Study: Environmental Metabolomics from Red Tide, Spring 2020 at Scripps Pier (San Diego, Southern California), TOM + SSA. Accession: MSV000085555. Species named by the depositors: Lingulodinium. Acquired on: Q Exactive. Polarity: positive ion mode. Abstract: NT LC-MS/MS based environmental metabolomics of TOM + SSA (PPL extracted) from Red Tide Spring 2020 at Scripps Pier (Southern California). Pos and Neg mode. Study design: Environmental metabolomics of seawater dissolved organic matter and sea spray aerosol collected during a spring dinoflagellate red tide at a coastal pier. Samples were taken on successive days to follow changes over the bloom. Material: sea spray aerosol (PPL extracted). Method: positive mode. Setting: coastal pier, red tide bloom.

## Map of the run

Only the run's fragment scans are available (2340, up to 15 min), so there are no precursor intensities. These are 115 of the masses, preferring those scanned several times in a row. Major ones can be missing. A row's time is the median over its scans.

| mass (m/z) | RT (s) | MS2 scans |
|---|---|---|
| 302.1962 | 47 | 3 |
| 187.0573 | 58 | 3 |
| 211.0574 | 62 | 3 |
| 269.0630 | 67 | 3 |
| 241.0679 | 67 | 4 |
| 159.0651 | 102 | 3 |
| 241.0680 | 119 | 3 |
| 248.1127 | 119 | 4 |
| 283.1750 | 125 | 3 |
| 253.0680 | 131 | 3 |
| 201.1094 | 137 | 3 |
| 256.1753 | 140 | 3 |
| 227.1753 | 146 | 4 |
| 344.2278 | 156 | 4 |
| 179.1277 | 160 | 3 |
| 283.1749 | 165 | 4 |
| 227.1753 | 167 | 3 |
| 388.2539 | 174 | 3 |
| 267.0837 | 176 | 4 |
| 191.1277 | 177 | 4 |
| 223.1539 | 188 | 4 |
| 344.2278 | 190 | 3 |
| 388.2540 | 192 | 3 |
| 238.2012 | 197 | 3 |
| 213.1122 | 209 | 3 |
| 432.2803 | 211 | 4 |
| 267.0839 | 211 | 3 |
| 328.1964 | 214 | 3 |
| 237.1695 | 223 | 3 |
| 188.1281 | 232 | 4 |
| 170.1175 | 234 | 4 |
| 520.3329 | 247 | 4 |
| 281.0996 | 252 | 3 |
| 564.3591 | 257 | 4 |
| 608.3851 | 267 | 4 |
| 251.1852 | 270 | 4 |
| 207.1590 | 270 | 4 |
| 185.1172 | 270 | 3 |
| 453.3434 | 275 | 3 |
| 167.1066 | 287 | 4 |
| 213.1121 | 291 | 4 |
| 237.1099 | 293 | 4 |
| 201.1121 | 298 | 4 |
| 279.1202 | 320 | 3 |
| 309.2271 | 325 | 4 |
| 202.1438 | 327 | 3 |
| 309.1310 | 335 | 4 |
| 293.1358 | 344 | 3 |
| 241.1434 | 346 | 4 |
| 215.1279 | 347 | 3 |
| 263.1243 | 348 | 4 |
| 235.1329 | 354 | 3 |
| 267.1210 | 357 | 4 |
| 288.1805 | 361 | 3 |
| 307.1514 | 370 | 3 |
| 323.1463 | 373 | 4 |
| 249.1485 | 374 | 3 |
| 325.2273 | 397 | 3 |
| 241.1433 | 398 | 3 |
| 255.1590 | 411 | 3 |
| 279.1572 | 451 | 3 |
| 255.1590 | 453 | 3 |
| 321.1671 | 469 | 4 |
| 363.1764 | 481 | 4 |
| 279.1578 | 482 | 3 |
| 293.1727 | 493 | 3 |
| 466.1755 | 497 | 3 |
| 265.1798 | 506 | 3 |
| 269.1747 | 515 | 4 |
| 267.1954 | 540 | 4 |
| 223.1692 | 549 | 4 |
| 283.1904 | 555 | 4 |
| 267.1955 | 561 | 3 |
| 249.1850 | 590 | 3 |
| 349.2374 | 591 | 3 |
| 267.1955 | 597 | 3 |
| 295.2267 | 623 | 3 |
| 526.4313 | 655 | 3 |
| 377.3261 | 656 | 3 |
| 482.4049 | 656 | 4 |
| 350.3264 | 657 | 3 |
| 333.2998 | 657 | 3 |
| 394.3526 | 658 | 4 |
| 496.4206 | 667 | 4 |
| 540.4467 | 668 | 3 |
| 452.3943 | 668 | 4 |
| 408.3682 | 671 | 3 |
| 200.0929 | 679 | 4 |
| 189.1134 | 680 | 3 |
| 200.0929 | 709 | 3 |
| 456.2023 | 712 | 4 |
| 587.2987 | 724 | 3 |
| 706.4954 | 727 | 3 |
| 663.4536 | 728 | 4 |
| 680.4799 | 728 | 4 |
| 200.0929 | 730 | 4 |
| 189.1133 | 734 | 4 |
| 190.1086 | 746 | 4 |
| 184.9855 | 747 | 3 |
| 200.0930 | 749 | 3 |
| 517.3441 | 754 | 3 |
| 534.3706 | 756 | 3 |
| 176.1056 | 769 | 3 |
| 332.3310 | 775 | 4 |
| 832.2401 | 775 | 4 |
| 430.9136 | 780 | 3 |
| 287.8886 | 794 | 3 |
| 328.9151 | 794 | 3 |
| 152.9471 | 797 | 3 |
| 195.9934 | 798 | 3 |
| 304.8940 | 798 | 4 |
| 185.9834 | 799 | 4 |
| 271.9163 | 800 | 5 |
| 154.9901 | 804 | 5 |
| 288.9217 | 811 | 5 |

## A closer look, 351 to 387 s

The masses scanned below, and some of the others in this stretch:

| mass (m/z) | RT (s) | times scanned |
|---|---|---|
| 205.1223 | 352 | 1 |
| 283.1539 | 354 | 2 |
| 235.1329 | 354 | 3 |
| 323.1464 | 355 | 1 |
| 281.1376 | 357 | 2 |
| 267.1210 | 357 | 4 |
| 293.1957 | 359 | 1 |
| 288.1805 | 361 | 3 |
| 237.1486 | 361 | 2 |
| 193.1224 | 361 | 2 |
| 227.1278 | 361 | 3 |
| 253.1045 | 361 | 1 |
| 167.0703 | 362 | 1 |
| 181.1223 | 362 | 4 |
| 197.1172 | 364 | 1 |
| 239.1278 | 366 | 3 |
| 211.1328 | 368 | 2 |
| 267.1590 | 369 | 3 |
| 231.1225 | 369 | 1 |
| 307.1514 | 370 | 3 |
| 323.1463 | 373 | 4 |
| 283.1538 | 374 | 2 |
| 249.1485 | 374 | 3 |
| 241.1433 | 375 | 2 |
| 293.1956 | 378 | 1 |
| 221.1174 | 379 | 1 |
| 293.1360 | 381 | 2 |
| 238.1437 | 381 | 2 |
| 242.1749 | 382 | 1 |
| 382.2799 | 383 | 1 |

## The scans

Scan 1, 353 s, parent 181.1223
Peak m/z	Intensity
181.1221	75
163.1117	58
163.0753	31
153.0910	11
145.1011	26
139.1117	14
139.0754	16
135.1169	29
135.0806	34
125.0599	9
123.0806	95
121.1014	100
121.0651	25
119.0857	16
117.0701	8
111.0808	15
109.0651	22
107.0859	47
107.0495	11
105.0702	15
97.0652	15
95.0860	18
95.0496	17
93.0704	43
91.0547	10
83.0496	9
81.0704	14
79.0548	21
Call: Composition C11H17O2+; not identified further. Estimated probability 1.00.
Peak assignments: 181.1221 C11H17O2+ (precursor); 163.1117 C11H15O+ loss of H2O; 153.0910 C9H13O2+ loss of C2H4; 145.1011 C11H13+ loss of 2 H2O; 139.1117 C9H15O+ loss of C2H2O; 139.0754 C8H11O2+ loss of C3H6; 135.1169 C10H15+ loss of CH2O2; 125.0599 C7H9O2+ loss of C4H8; 121.0651 C8H9O+ loss of C3H8O; 119.0857 C9H11+ loss of C2H6O2; 117.0701 C9H9+; 111.0808 C7H11O+ loss of C4H6O; 109.0651 C7H9O+ loss of C4H8O; 107.0859 C8H11+ loss of C3H6O2; 107.0495 C7H7O+ loss of C4H10O; 105.0702 C8H9+ loss of C3H8O2; 97.0652 C6H9O+ loss of C5H8O; 95.0860 C7H11+ loss of C4H6O2; 95.0496 C6H7O+ loss of C5H10O; 93.0704 C7H9+ loss of C4H8O2; 91.0547 C7H7+ loss of C4H10O2; 83.0496 C5H7O+ loss of C6H10O; 81.0704 C6H9+; 79.0548 C6H7+

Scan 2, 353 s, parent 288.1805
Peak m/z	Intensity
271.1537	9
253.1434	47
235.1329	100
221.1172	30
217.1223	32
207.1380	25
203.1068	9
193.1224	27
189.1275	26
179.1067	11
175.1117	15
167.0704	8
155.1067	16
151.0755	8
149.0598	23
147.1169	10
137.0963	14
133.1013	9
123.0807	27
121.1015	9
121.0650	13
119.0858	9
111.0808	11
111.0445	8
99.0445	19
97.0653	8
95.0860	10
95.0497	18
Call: C14H26NO5+; most likely C14H22O5 as [M+NH4]+. No structure assigned. Estimated probability 0.94.
Peak assignments: 253.1434 C14H21O4+ loss of H2O + NH3; 235.1329 C14H19O3+ loss of 2 H2O + NH3; 221.1172 C13H17O3+; 217.1223 C14H17O2+; 207.1380 C13H19O2+; 203.1068 C13H15O2+; 193.1224 C12H17O2+; 189.1275 C13H17O+; 179.1067 C11H15O2+; 175.1117 C12H15O+; 155.1067 C9H15O2+; 151.0755 C9H11O2+; 149.0598 C9H9O2+; 147.1169 C11H15+; 121.0650 C8H9O+; 119.0858 C9H11+; 111.0808 C7H11O+; 111.0445 C6H7O2+; 99.0445 C5H7O2+; 97.0653 C6H9O+; 95.0860 C7H11+; 95.0497 C6H7O+

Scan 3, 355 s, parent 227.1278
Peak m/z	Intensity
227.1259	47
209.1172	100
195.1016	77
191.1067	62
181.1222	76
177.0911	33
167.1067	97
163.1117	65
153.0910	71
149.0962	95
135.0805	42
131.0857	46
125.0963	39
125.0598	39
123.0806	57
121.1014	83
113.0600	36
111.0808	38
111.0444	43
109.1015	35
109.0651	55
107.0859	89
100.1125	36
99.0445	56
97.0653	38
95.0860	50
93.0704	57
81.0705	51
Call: C12H19O4+; most likely C12H18O4 as [M+H]+. No structure assigned. Estimated probability 0.91.
Peak assignments: 227.1259 C12H19O4+ (precursor); 209.1172 C12H17O3+ loss of H2O; 195.1016 C11H15O3+ loss of CH4O; 191.1067 C12H15O2+ loss of 2 H2O; 181.1222 C11H17O2+ loss of CH2O2; 177.0911 C11H13O2+; 167.1067 C10H15O2+ loss of C2H4O2; 163.1117 C11H15O+ loss of CH2O2 + H2O; 153.0910 C9H13O2+ loss of C3H6O2; 149.0962 C10H13O+ loss of C2H6O3; 131.0857 C10H11+; 125.0963 C8H13O+; 125.0598 C7H9O2+; 113.0600 C6H9O2+; 111.0808 C7H11O+; 111.0444 C6H7O2+; 109.1015 C8H13+; 109.0651 C7H9O+; 107.0859 C8H11+; 99.0445 C5H7O2+; 97.0653 C6H9O+; 95.0860 C7H11+; 93.0704 C7H9+; 81.0705 C6H9+

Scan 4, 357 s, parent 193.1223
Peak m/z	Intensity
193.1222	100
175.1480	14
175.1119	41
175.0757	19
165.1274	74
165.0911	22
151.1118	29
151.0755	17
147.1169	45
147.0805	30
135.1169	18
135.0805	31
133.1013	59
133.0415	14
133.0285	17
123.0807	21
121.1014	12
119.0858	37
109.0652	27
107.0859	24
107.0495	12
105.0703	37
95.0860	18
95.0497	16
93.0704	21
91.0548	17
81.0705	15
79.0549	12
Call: Composition C12H17O2+; not identified further. Estimated probability 1.00.
Peak assignments: 193.1222 C12H17O2+ (precursor); 175.1119 C12H15O+ loss of H2O; 165.1274 C11H17O+ loss of CO; 165.0911 C10H13O2+ loss of C2H4; 151.1118 C10H15O+ loss of C2H2O; 151.0755 C9H11O2+ loss of C3H6; 147.1169 C11H15+ loss of CH2O2; 147.0805 C10H11O+ loss of C2H6O; 135.1169 C10H15+ loss of C2H2O2; 119.0858 C9H11+ loss of C3H6O2; 109.0652 C7H9O+ loss of C5H8O; 107.0859 C8H11+ loss of C4H6O2; 107.0495 C7H7O+ loss of C5H10O; 105.0703 C8H9+ loss of C4H8O2; 95.0860 C7H11+ loss of C5H6O2; 95.0497 C6H7O+ loss of C6H10O; 93.0704 C7H9+; 91.0548 C7H7+; 81.0705 C6H9+; 79.0549 C6H7+

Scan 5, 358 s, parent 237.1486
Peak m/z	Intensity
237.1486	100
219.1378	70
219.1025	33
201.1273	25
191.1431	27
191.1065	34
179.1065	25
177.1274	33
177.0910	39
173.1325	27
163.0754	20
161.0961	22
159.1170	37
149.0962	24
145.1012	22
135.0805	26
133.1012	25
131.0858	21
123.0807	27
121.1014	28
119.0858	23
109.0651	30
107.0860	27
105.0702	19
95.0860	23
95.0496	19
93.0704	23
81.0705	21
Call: Composition C14H21O3+; not identified further. Estimated probability 1.00.
Peak assignments: 237.1486 C14H21O3+ (precursor); 219.1378 C14H19O2+ loss of H2O; 201.1273 C14H17O+ loss of 2 H2O; 191.1431 C13H19O+ loss of CH2O2; 191.1065 C12H15O2+ loss of C2H6O; 179.1065 C11H15O2+ loss of C3H6O; 177.1274 C12H17O+ loss of C2H4O2; 177.0910 C11H13O2+ loss of C3H8O; 173.1325 C13H17+ loss of CH2O2 + H2O; 163.0754 C10H11O2+ loss of C4H10O; 161.0961 C11H13O+ loss of C3H8O2; 159.1170 C12H15+ loss of C2H6O3; 149.0962 C10H13O+ loss of C4H8O2; 145.1012 C11H13+ loss of C3H8O3; 131.0858 C10H11+; 119.0858 C9H11+; 109.0651 C7H9O+; 107.0860 C8H11+; 105.0702 C8H9+; 95.0860 C7H11+; 95.0496 C6H7O+; 93.0704 C7H9+; 81.0705 C6H9+

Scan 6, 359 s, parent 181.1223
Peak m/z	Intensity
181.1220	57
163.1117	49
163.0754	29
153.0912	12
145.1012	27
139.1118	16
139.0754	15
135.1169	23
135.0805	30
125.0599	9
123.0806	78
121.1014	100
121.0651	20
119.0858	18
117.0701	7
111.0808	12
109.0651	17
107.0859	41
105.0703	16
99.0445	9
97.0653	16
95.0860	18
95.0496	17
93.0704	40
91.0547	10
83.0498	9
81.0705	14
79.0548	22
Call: Composition C11H17O2+; not identified further. Estimated probability 1.00.
Peak assignments: 181.1220 C11H17O2+ (precursor); 163.1117 C11H15O+ loss of H2O; 153.0912 C9H13O2+ loss of C2H4; 145.1012 C11H13+ loss of 2 H2O; 139.1118 C9H15O+ loss of C2H2O; 139.0754 C8H11O2+ loss of C3H6; 135.1169 C10H15+ loss of CH2O2; 125.0599 C7H9O2+ loss of C4H8; 121.0651 C8H9O+ loss of C3H8O; 119.0858 C9H11+ loss of C2H6O2; 117.0701 C9H9+; 111.0808 C7H11O+ loss of C4H6O; 109.0651 C7H9O+ loss of C4H8O; 107.0859 C8H11+ loss of C3H6O2; 105.0703 C8H9+ loss of C3H8O2; 99.0445 C5H7O2+ loss of C6H10; 97.0653 C6H9O+ loss of C5H8O; 95.0860 C7H11+ loss of C4H6O2; 95.0496 C6H7O+ loss of C5H10O; 93.0704 C7H9+ loss of C4H8O2; 91.0547 C7H7+ loss of C4H10O2; 83.0498 C5H7O+ loss of C6H10O; 81.0705 C6H9+; 79.0548 C6H7+

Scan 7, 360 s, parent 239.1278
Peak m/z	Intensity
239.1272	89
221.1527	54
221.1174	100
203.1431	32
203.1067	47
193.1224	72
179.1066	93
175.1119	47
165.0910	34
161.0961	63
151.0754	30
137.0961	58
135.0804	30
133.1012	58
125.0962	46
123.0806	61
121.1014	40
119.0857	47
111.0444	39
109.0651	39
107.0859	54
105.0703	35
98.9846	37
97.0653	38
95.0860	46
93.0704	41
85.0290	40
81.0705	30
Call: C13H19O4+; most likely C13H18O4 as [M+H]+. No structure assigned. Estimated probability 0.82.
Peak assignments: 239.1272 C13H19O4+ (precursor); 221.1174 C13H17O3+ loss of H2O; 203.1067 C13H15O2+ loss of 2 H2O; 193.1224 C12H17O2+ loss of CH2O2; 179.1066 C11H15O2+ loss of C2H4O2; 175.1119 C12H15O+ loss of CH2O2 + H2O; 165.0910 C10H13O2+ loss of C3H6O2; 161.0961 C11H13O+ loss of C2H6O3; 151.0754 C9H11O2+ loss of C4H8O2; 125.0962 C8H13O+; 119.0857 C9H11+; 111.0444 C6H7O2+; 109.0651 C7H9O+; 107.0859 C8H11+; 105.0703 C8H9+; 97.0653 C6H9O+; 95.0860 C7H11+; 93.0704 C7H9+; 85.0290 C4H5O2+; 81.0705 C6H9+

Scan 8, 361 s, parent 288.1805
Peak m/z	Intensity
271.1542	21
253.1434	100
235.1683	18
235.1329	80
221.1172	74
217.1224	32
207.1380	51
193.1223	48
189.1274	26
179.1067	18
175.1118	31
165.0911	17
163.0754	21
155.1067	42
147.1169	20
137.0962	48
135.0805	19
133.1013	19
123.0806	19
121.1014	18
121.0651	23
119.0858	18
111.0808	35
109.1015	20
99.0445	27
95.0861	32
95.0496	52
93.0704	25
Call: Composition C14H26NO5+; not identified further. Estimated probability 1.00.
Peak assignments: 271.1542 C14H23O5+ loss of NH3; 253.1434 C14H21O4+ loss of H2O + NH3; 235.1329 C14H19O3+ loss of 2 H2O + NH3; 221.1172 C13H17O3+; 217.1224 C14H17O2+; 207.1380 C13H19O2+; 193.1223 C12H17O2+; 189.1274 C13H17O+; 179.1067 C11H15O2+; 175.1118 C12H15O+; 155.1067 C9H15O2+; 147.1169 C11H15+; 121.0651 C8H9O+; 119.0858 C9H11+; 111.0808 C7H11O+; 109.1015 C8H13+; 99.0445 C5H7O2+; 95.0861 C7H11+; 95.0496 C6H7O+; 93.0704 C7H9+

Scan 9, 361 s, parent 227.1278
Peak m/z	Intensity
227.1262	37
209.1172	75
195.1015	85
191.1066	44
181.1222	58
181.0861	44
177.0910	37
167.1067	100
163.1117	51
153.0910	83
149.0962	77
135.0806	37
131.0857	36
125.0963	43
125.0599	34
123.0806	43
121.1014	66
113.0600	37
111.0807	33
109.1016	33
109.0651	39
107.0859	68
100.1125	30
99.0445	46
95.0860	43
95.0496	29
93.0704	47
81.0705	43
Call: C12H19O4+; most likely C12H18O4 as [M+H]+. No structure assigned. Estimated probability 0.89.
Peak assignments: 227.1262 C12H19O4+ (precursor); 209.1172 C12H17O3+ loss of H2O; 195.1015 C11H15O3+ loss of CH4O; 191.1066 C12H15O2+ loss of 2 H2O; 181.1222 C11H17O2+ loss of CH2O2; 181.0861 C10H13O3+ loss of C2H6O; 177.0910 C11H13O2+; 167.1067 C10H15O2+ loss of C2H4O2; 163.1117 C11H15O+ loss of CH2O2 + H2O; 153.0910 C9H13O2+ loss of C3H6O2; 149.0962 C10H13O+ loss of C2H6O3; 131.0857 C10H11+; 125.0963 C8H13O+; 125.0599 C7H9O2+; 113.0600 C6H9O2+; 111.0807 C7H11O+; 109.1016 C8H13+; 109.0651 C7H9O+; 107.0859 C8H11+; 99.0445 C5H7O2+; 95.0860 C7H11+; 95.0496 C6H7O+; 93.0704 C7H9+; 81.0705 C6H9+

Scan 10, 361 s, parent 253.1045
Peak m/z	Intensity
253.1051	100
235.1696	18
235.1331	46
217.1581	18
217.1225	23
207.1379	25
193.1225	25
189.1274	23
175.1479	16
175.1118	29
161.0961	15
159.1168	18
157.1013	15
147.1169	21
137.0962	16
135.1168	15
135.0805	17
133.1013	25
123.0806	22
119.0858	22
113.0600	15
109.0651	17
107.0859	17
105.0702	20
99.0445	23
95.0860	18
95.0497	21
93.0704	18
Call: C11H18NaO5+; most likely C11H18O5 as [M+Na]+. No structure assigned. Estimated probability 0.79.
Peak assignments: 253.1051 C11H18NaO5+ (precursor); 161.0961 C11H13O+; 135.1168 C10H15+; 119.0858 C9H11+; 113.0600 C6H9O2+; 109.0651 C7H9O+; 107.0859 C8H11+; 105.0702 C8H9+; 99.0445 C5H7O2+; 95.0860 C7H11+; 95.0497 C6H7O+; 93.0704 C7H9+

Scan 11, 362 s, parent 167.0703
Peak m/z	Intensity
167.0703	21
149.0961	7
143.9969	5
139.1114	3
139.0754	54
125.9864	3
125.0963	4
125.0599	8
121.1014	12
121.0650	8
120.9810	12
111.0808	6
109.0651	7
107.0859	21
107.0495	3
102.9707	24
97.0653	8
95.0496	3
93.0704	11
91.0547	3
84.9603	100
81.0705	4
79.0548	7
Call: Composition C9H11O3+; not identified further. Some main peaks are unassigned, so the spectrum may be mixed.

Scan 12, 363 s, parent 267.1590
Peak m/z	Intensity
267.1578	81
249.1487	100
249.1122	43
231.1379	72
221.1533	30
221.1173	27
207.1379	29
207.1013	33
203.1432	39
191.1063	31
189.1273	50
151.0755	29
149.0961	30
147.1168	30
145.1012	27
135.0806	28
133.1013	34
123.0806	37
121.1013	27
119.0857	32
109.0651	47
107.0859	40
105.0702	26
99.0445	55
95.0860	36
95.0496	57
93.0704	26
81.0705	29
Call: Composition C15H23O4+; not identified further. Estimated probability 1.00.
Peak assignments: 267.1578 C15H23O4+ (precursor); 249.1487 C15H21O3+ loss of H2O; 231.1379 C15H19O2+ loss of 2 H2O; 221.1533 C14H21O2+ loss of CH2O2; 221.1173 C13H17O3+ loss of C2H6O; 207.1379 C13H19O2+ loss of C2H4O2; 207.1013 C12H15O3+ loss of C3H8O; 203.1432 C14H19O+ loss of CH2O2 + H2O; 191.1063 C12H15O2+ loss of C3H8O2; 189.1273 C13H17O+ loss of C2H6O3; 151.0755 C9H11O2+; 149.0961 C10H13O+; 147.1168 C11H15+; 145.1012 C11H13+; 119.0857 C9H11+; 109.0651 C7H9O+; 107.0859 C8H11+; 105.0702 C8H9+; 99.0445 C5H7O2+; 95.0860 C7H11+; 95.0496 C6H7O+; 93.0704 C7H9+; 81.0705 C6H9+

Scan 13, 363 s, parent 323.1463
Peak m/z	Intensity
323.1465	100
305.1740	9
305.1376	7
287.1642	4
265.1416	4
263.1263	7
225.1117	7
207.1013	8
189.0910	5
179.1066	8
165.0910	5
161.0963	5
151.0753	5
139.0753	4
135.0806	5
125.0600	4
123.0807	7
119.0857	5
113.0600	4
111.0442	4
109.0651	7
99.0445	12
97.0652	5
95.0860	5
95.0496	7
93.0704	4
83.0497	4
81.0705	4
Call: C15H24NaO6+; most likely C15H24O6 as [M+Na]+. No structure assigned. Estimated probability 0.71.
Peak assignments: 323.1465 C15H24NaO6+ (precursor); 305.1376 C15H22NaO5+ loss of H2O; 265.1416 C13H22NaO4+ loss of C2H2O2; 263.1263 C13H20NaO4+ loss of C2H4O2; 207.1013 C12H15O3+; 189.0910 C12H13O2+; 179.1066 C11H15O2+; 165.0910 C10H13O2+; 161.0963 C11H13O+; 151.0753 C9H11O2+; 139.0753 C8H11O2+; 125.0600 C7H9O2+; 119.0857 C9H11+; 113.0600 C6H9O2+; 111.0442 C6H7O2+; 109.0651 C7H9O+; 99.0445 C5H7O2+; 97.0652 C6H9O+; 95.0860 C7H11+; 95.0496 C6H7O+; 93.0704 C7H9+; 83.0497 C5H7O+; 81.0705 C6H9+

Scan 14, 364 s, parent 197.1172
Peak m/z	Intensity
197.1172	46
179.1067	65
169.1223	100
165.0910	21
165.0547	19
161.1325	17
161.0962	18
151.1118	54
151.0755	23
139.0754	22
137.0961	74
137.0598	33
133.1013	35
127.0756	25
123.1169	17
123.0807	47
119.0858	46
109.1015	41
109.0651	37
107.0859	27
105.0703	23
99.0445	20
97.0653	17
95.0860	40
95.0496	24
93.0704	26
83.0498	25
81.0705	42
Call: Composition C11H17O3+; not identified further. Estimated probability 1.00.
Peak assignments: 197.1172 C11H17O3+ (precursor); 179.1067 C11H15O2+ loss of H2O; 169.1223 C10H17O2+ loss of CO; 165.0910 C10H13O2+ loss of CH4O; 161.0962 C11H13O+ loss of 2 H2O; 151.1118 C10H15O+ loss of CH2O2; 151.0755 C9H11O2+ loss of C2H6O; 139.0754 C8H11O2+ loss of C3H6O; 137.0598 C8H9O2+ loss of C3H8O; 127.0756 C7H11O2+ loss of C4H6O; 123.1169 C9H15+ loss of C2H2O3; 119.0858 C9H11+ loss of C2H6O3; 109.1015 C8H13+ loss of C3H4O3; 109.0651 C7H9O+ loss of C4H8O2; 107.0859 C8H11+ loss of C3H6O3; 105.0703 C8H9+ loss of C3H8O3; 99.0445 C5H7O2+ loss of C6H10O; 97.0653 C6H9O+; 95.0860 C7H11+; 95.0496 C6H7O+; 93.0704 C7H9+; 83.0498 C5H7O+; 81.0705 C6H9+

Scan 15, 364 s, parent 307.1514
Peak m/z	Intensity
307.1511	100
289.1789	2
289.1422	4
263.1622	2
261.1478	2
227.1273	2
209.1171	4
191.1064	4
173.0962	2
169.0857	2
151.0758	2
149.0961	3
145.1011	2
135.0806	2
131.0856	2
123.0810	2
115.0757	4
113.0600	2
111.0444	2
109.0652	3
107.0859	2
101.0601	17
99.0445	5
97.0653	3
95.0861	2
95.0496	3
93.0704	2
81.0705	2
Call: C15H24NaO5+; most likely C15H24O5 as [M+Na]+. No structure assigned. Estimated probability 0.92.
Peak assignments: 307.1511 C15H24NaO5+ (precursor); 289.1422 C15H22NaO4+ loss of H2O; 263.1622 C14H24NaO3+ loss of CO2; 209.1171 C12H17O3+ loss of C3H7NaO2; 191.1064 C12H15O2+; 173.0962 C12H13O+; 169.0857 C9H13O3+; 151.0758 C9H11O2+; 149.0961 C10H13O+; 145.1011 C11H13+; 131.0856 C10H11+; 115.0757 C6H11O2+; 113.0600 C6H9O2+; 111.0444 C6H7O2+; 109.0652 C7H9O+; 107.0859 C8H11+; 101.0601 C5H9O2+; 99.0445 C5H7O2+; 97.0653 C6H9O+; 95.0861 C7H11+; 95.0496 C6H7O+; 93.0704 C7H9+; 81.0705 C6H9+

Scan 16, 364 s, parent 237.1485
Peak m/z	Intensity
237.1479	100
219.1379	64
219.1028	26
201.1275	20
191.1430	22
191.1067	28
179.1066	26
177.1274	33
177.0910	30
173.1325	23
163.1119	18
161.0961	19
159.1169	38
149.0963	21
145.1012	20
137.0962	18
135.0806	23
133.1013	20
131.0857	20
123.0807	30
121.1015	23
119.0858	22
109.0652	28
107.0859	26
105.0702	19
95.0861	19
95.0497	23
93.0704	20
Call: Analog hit: Dihydroartemisinin | CC1CCC2C(C)C(O)OC3OC4(C)CCC1C32OO4 | [M+H-2H2O]+ | delta -12.0000 | -C. (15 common, 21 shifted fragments) Ion formula C14H21O3+. The link is tentative.
Peak assignments: 237.1479 C14H21O3+ (precursor); 219.1379 C14H19O2+ loss of H2O; 201.1275 C14H17O+ loss of 2 H2O; 191.1430 C13H19O+ loss of CH2O2; 191.1067 C12H15O2+ loss of C2H6O; 179.1066 C11H15O2+ loss of C3H6O; 177.1274 C12H17O+ loss of C2H4O2; 173.1325 C13H17+ loss of CH2O2 + H2O; 163.1119 C11H15O+ loss of C3H6O2; 161.0961 C11H13O+ loss of C3H8O2; 159.1169 C12H15+ loss of C2H6O3; 149.0963 C10H13O+ loss of C4H8O2; 145.1012 C11H13+ loss of C3H8O3; 131.0857 C10H11+; 119.0858 C9H11+; 109.0652 C7H9O+; 107.0859 C8H11+; 105.0702 C8H9+; 95.0861 C7H11+; 95.0497 C6H7O+; 93.0704 C7H9+

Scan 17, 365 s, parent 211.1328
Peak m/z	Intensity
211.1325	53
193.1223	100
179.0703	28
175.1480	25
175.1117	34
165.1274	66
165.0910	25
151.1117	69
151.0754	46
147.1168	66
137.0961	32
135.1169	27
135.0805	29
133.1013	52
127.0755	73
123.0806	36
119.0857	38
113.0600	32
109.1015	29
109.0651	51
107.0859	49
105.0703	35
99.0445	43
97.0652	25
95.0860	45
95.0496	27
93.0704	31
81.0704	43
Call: C12H19O3+; most likely C12H18O3 as [M+H]+. No structure assigned. Estimated probability 0.82.
Peak assignments: 211.1325 C12H19O3+ (precursor); 193.1223 C12H17O2+ loss of H2O; 175.1117 C12H15O+ loss of 2 H2O; 165.1274 C11H17O+ loss of CH2O2; 165.0910 C10H13O2+ loss of C2H6O; 151.1117 C10H15O+ loss of C2H4O2; 151.0754 C9H11O2+ loss of C3H8O; 147.1168 C11H15+ loss of CH2O2 + H2O; 135.1169 C10H15+ loss of C2H4O3; 127.0755 C7H11O2+ loss of C5H8O; 119.0857 C9H11+ loss of C3H8O3; 113.0600 C6H9O2+ loss of C6H10O; 109.1015 C8H13+; 109.0651 C7H9O+; 107.0859 C8H11+; 105.0703 C8H9+; 99.0445 C5H7O2+; 97.0652 C6H9O+; 95.0860 C7H11+; 95.0496 C6H7O+; 93.0704 C7H9+; 81.0704 C6H9+

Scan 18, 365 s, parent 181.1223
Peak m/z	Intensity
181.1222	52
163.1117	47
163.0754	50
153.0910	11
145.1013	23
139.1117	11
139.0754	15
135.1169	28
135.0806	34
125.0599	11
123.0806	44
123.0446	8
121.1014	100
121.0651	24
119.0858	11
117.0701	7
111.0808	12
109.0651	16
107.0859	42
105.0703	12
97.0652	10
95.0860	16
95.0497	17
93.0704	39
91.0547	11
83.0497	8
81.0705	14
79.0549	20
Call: Composition C11H17O2+; not identified further. Estimated probability 1.00.
Peak assignments: 181.1222 C11H17O2+ (precursor); 163.1117 C11H15O+ loss of H2O; 153.0910 C9H13O2+ loss of C2H4; 145.1013 C11H13+ loss of 2 H2O; 139.1117 C9H15O+ loss of C2H2O; 139.0754 C8H11O2+ loss of C3H6; 135.1169 C10H15+ loss of CH2O2; 125.0599 C7H9O2+ loss of C4H8; 123.0446 C7H7O2+ loss of C4H10; 121.0651 C8H9O+ loss of C3H8O; 119.0858 C9H11+ loss of C2H6O2; 117.0701 C9H9+; 111.0808 C7H11O+ loss of C4H6O; 109.0651 C7H9O+ loss of C4H8O; 107.0859 C8H11+ loss of C3H6O2; 105.0703 C8H9+ loss of C3H8O2; 97.0652 C6H9O+ loss of C5H8O; 95.0860 C7H11+ loss of C4H6O2; 95.0497 C6H7O+ loss of C5H10O; 93.0704 C7H9+ loss of C4H8O2; 91.0547 C7H7+ loss of C4H10O2; 83.0497 C5H7O+ loss of C6H10O; 81.0705 C6H9+; 79.0549 C6H7+

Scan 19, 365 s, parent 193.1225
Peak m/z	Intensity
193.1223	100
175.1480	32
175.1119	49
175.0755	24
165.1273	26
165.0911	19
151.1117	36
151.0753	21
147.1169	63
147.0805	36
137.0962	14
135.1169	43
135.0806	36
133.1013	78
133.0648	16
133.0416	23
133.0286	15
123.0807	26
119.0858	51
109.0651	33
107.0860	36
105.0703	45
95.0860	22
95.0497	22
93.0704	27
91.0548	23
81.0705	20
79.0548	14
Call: Composition C12H17O2+; not identified further. Estimated probability 1.00.
Peak assignments: 193.1223 C12H17O2+ (precursor); 175.1119 C12H15O+ loss of H2O; 165.1273 C11H17O+ loss of CO; 165.0911 C10H13O2+ loss of C2H4; 151.1117 C10H15O+ loss of C2H2O; 151.0753 C9H11O2+ loss of C3H6; 147.1169 C11H15+ loss of CH2O2; 147.0805 C10H11O+ loss of C2H6O; 135.1169 C10H15+ loss of C2H2O2; 133.0648 C9H9O+ loss of C3H8O; 119.0858 C9H11+ loss of C3H6O2; 109.0651 C7H9O+ loss of C5H8O; 107.0860 C8H11+ loss of C4H6O2; 105.0703 C8H9+ loss of C4H8O2; 95.0860 C7H11+ loss of C5H6O2; 95.0497 C6H7O+ loss of C6H10O; 93.0704 C7H9+; 91.0548 C7H7+; 81.0705 C6H9+; 79.0548 C6H7+

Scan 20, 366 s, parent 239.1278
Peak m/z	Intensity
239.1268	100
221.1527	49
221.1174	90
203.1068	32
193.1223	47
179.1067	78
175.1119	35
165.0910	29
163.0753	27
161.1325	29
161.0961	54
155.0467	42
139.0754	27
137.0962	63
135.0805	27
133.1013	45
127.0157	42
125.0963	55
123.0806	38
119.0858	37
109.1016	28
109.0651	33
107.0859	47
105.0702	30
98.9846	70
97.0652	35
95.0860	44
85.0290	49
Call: Neutral losses: H2O to 221.1174, CH2O2 to 193.1223, C2H4O2 to 179.1067, C5H8O4 to 107.0859. Small ions: 161.1325 C12H17+, 161.0961 C11H13O+, 125.0963 C8H13O+, 119.0858 C9H11+, 109.1016 C8H13+, 109.0651 C7H9O+, 107.0859 C8H11+, 105.0702 C8H9+, 97.0652 C6H9O+, 95.0860 C7H11+, 85.0290 C4H5O2+.

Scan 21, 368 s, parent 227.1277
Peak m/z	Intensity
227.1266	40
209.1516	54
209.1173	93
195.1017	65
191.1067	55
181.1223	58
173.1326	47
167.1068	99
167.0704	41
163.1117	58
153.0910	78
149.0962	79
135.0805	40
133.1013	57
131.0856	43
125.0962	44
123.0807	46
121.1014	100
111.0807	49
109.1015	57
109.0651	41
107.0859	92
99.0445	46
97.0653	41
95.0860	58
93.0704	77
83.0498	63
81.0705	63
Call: C12H19O4+; most likely C12H18O4 as [M+H]+. No structure assigned. Estimated probability 0.85.
Peak assignments: 227.1266 C12H19O4+ (precursor); 209.1173 C12H17O3+ loss of H2O; 195.1017 C11H15O3+ loss of CH4O; 191.1067 C12H15O2+ loss of 2 H2O; 181.1223 C11H17O2+ loss of CH2O2; 167.1068 C10H15O2+ loss of C2H4O2; 167.0704 C9H11O3+ loss of C3H8O; 163.1117 C11H15O+ loss of CH2O2 + H2O; 153.0910 C9H13O2+ loss of C3H6O2; 149.0962 C10H13O+ loss of C2H6O3; 131.0856 C10H11+; 125.0962 C8H13O+; 111.0807 C7H11O+; 109.1015 C8H13+; 109.0651 C7H9O+; 107.0859 C8H11+; 99.0445 C5H7O2+; 97.0653 C6H9O+; 95.0860 C7H11+; 93.0704 C7H9+; 83.0498 C5H7O+; 81.0705 C6H9+

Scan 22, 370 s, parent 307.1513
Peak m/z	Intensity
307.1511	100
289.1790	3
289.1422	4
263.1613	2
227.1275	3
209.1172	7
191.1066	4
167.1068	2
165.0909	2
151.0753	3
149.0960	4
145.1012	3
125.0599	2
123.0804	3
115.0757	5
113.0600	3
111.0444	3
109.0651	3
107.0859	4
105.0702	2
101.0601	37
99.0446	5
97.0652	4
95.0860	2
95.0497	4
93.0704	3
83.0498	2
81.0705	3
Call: C15H24NaO5+; most likely C15H24O5 as [M+Na]+. No structure assigned. Estimated probability 0.80.
Peak assignments: 307.1511 C15H24NaO5+ (precursor); 289.1422 C15H22NaO4+ loss of H2O; 227.1275 C12H19O4+ loss of C3H5NaO; 209.1172 C12H17O3+ loss of C3H7NaO2; 191.1066 C12H15O2+; 167.1068 C10H15O2+; 165.0909 C10H13O2+; 151.0753 C9H11O2+; 149.0960 C10H13O+; 145.1012 C11H13+; 125.0599 C7H9O2+; 115.0757 C6H11O2+; 113.0600 C6H9O2+; 111.0444 C6H7O2+; 109.0651 C7H9O+; 107.0859 C8H11+; 105.0702 C8H9+; 101.0601 C5H9O2+; 99.0446 C5H7O2+; 97.0652 C6H9O+; 95.0860 C7H11+; 95.0497 C6H7O+; 93.0704 C7H9+; 83.0498 C5H7O+; 81.0705 C6H9+

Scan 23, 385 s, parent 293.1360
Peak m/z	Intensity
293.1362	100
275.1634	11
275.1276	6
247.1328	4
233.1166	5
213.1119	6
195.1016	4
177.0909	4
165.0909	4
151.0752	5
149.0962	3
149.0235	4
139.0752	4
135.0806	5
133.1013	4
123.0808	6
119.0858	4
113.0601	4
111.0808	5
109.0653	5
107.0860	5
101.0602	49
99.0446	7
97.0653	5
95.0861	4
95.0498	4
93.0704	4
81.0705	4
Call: C14H22NaO5+; most likely C14H22O5 as [M+Na]+. No structure assigned. A better scan would help confirm this. Estimated probability 0.72.
Peak assignments: 293.1362 C14H22NaO5+ (precursor); 213.1119 C11H17O4+ loss of C3H5NaO; 195.1016 C11H15O3+ loss of C3H7NaO2; 177.0909 C11H13O2+; 165.0909 C10H13O2+; 151.0752 C9H11O2+; 149.0962 C10H13O+; 149.0235 C8H5O3+; 139.0752 C8H11O2+; 119.0858 C9H11+; 113.0601 C6H9O2+; 111.0808 C7H11O+; 109.0653 C7H9O+; 107.0860 C8H11+; 101.0602 C5H9O2+; 99.0446 C5H7O2+; 97.0653 C6H9O+; 95.0861 C7H11+; 95.0498 C6H7O+; 93.0704 C7H9+; 81.0705 C6H9+

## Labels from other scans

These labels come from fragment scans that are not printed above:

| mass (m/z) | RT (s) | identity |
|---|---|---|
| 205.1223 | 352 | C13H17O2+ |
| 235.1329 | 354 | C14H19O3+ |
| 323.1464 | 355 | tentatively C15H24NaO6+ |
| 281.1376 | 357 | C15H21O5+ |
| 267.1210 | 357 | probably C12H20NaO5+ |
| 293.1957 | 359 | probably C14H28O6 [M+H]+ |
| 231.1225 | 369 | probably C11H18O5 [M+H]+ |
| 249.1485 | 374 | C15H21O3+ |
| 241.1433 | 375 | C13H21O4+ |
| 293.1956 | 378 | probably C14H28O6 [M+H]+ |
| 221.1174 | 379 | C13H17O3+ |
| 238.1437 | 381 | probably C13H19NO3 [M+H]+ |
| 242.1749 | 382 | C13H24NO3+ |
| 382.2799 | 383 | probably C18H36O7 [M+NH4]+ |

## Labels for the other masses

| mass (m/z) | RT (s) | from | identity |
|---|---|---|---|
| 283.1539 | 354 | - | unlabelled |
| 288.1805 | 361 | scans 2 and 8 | probably C14H22O5 [M+NH4]+ |
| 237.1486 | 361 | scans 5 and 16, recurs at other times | C14H21O3+ (perhaps background, or a peak's tail) |
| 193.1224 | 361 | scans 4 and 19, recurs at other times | C12H17O2+ (perhaps background, or a peak's tail) |
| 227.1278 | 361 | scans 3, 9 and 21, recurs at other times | probably C12H18O4 [M+H]+ (perhaps background, or a peak's tail) |
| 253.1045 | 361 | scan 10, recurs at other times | probably C11H18O5 [M+Na]+ (perhaps background, or a peak's tail) |
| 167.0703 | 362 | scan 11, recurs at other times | probably C9H11O3+ (the spectrum may be mixed) (perhaps background, or a peak's tail) |
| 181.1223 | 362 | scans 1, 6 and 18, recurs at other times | C11H17O2+ (perhaps background, or a peak's tail) |
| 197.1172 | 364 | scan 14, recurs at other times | C11H17O3+ (perhaps background, or a peak's tail) |
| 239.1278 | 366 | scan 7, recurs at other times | probably C13H18O4 [M+H]+ (perhaps background, or a peak's tail) |
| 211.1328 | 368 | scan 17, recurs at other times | probably C12H18O3 [M+H]+ (perhaps background, or a peak's tail) |
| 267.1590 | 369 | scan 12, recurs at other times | C15H23O4+ (perhaps background, or a peak's tail) |
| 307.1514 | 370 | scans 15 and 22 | probably C15H24O5 [M+Na]+ |
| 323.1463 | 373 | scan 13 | probably C15H24O6 [M+Na]+ |
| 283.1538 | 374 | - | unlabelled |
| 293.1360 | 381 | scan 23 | probably C14H22O5 [M+Na]+ |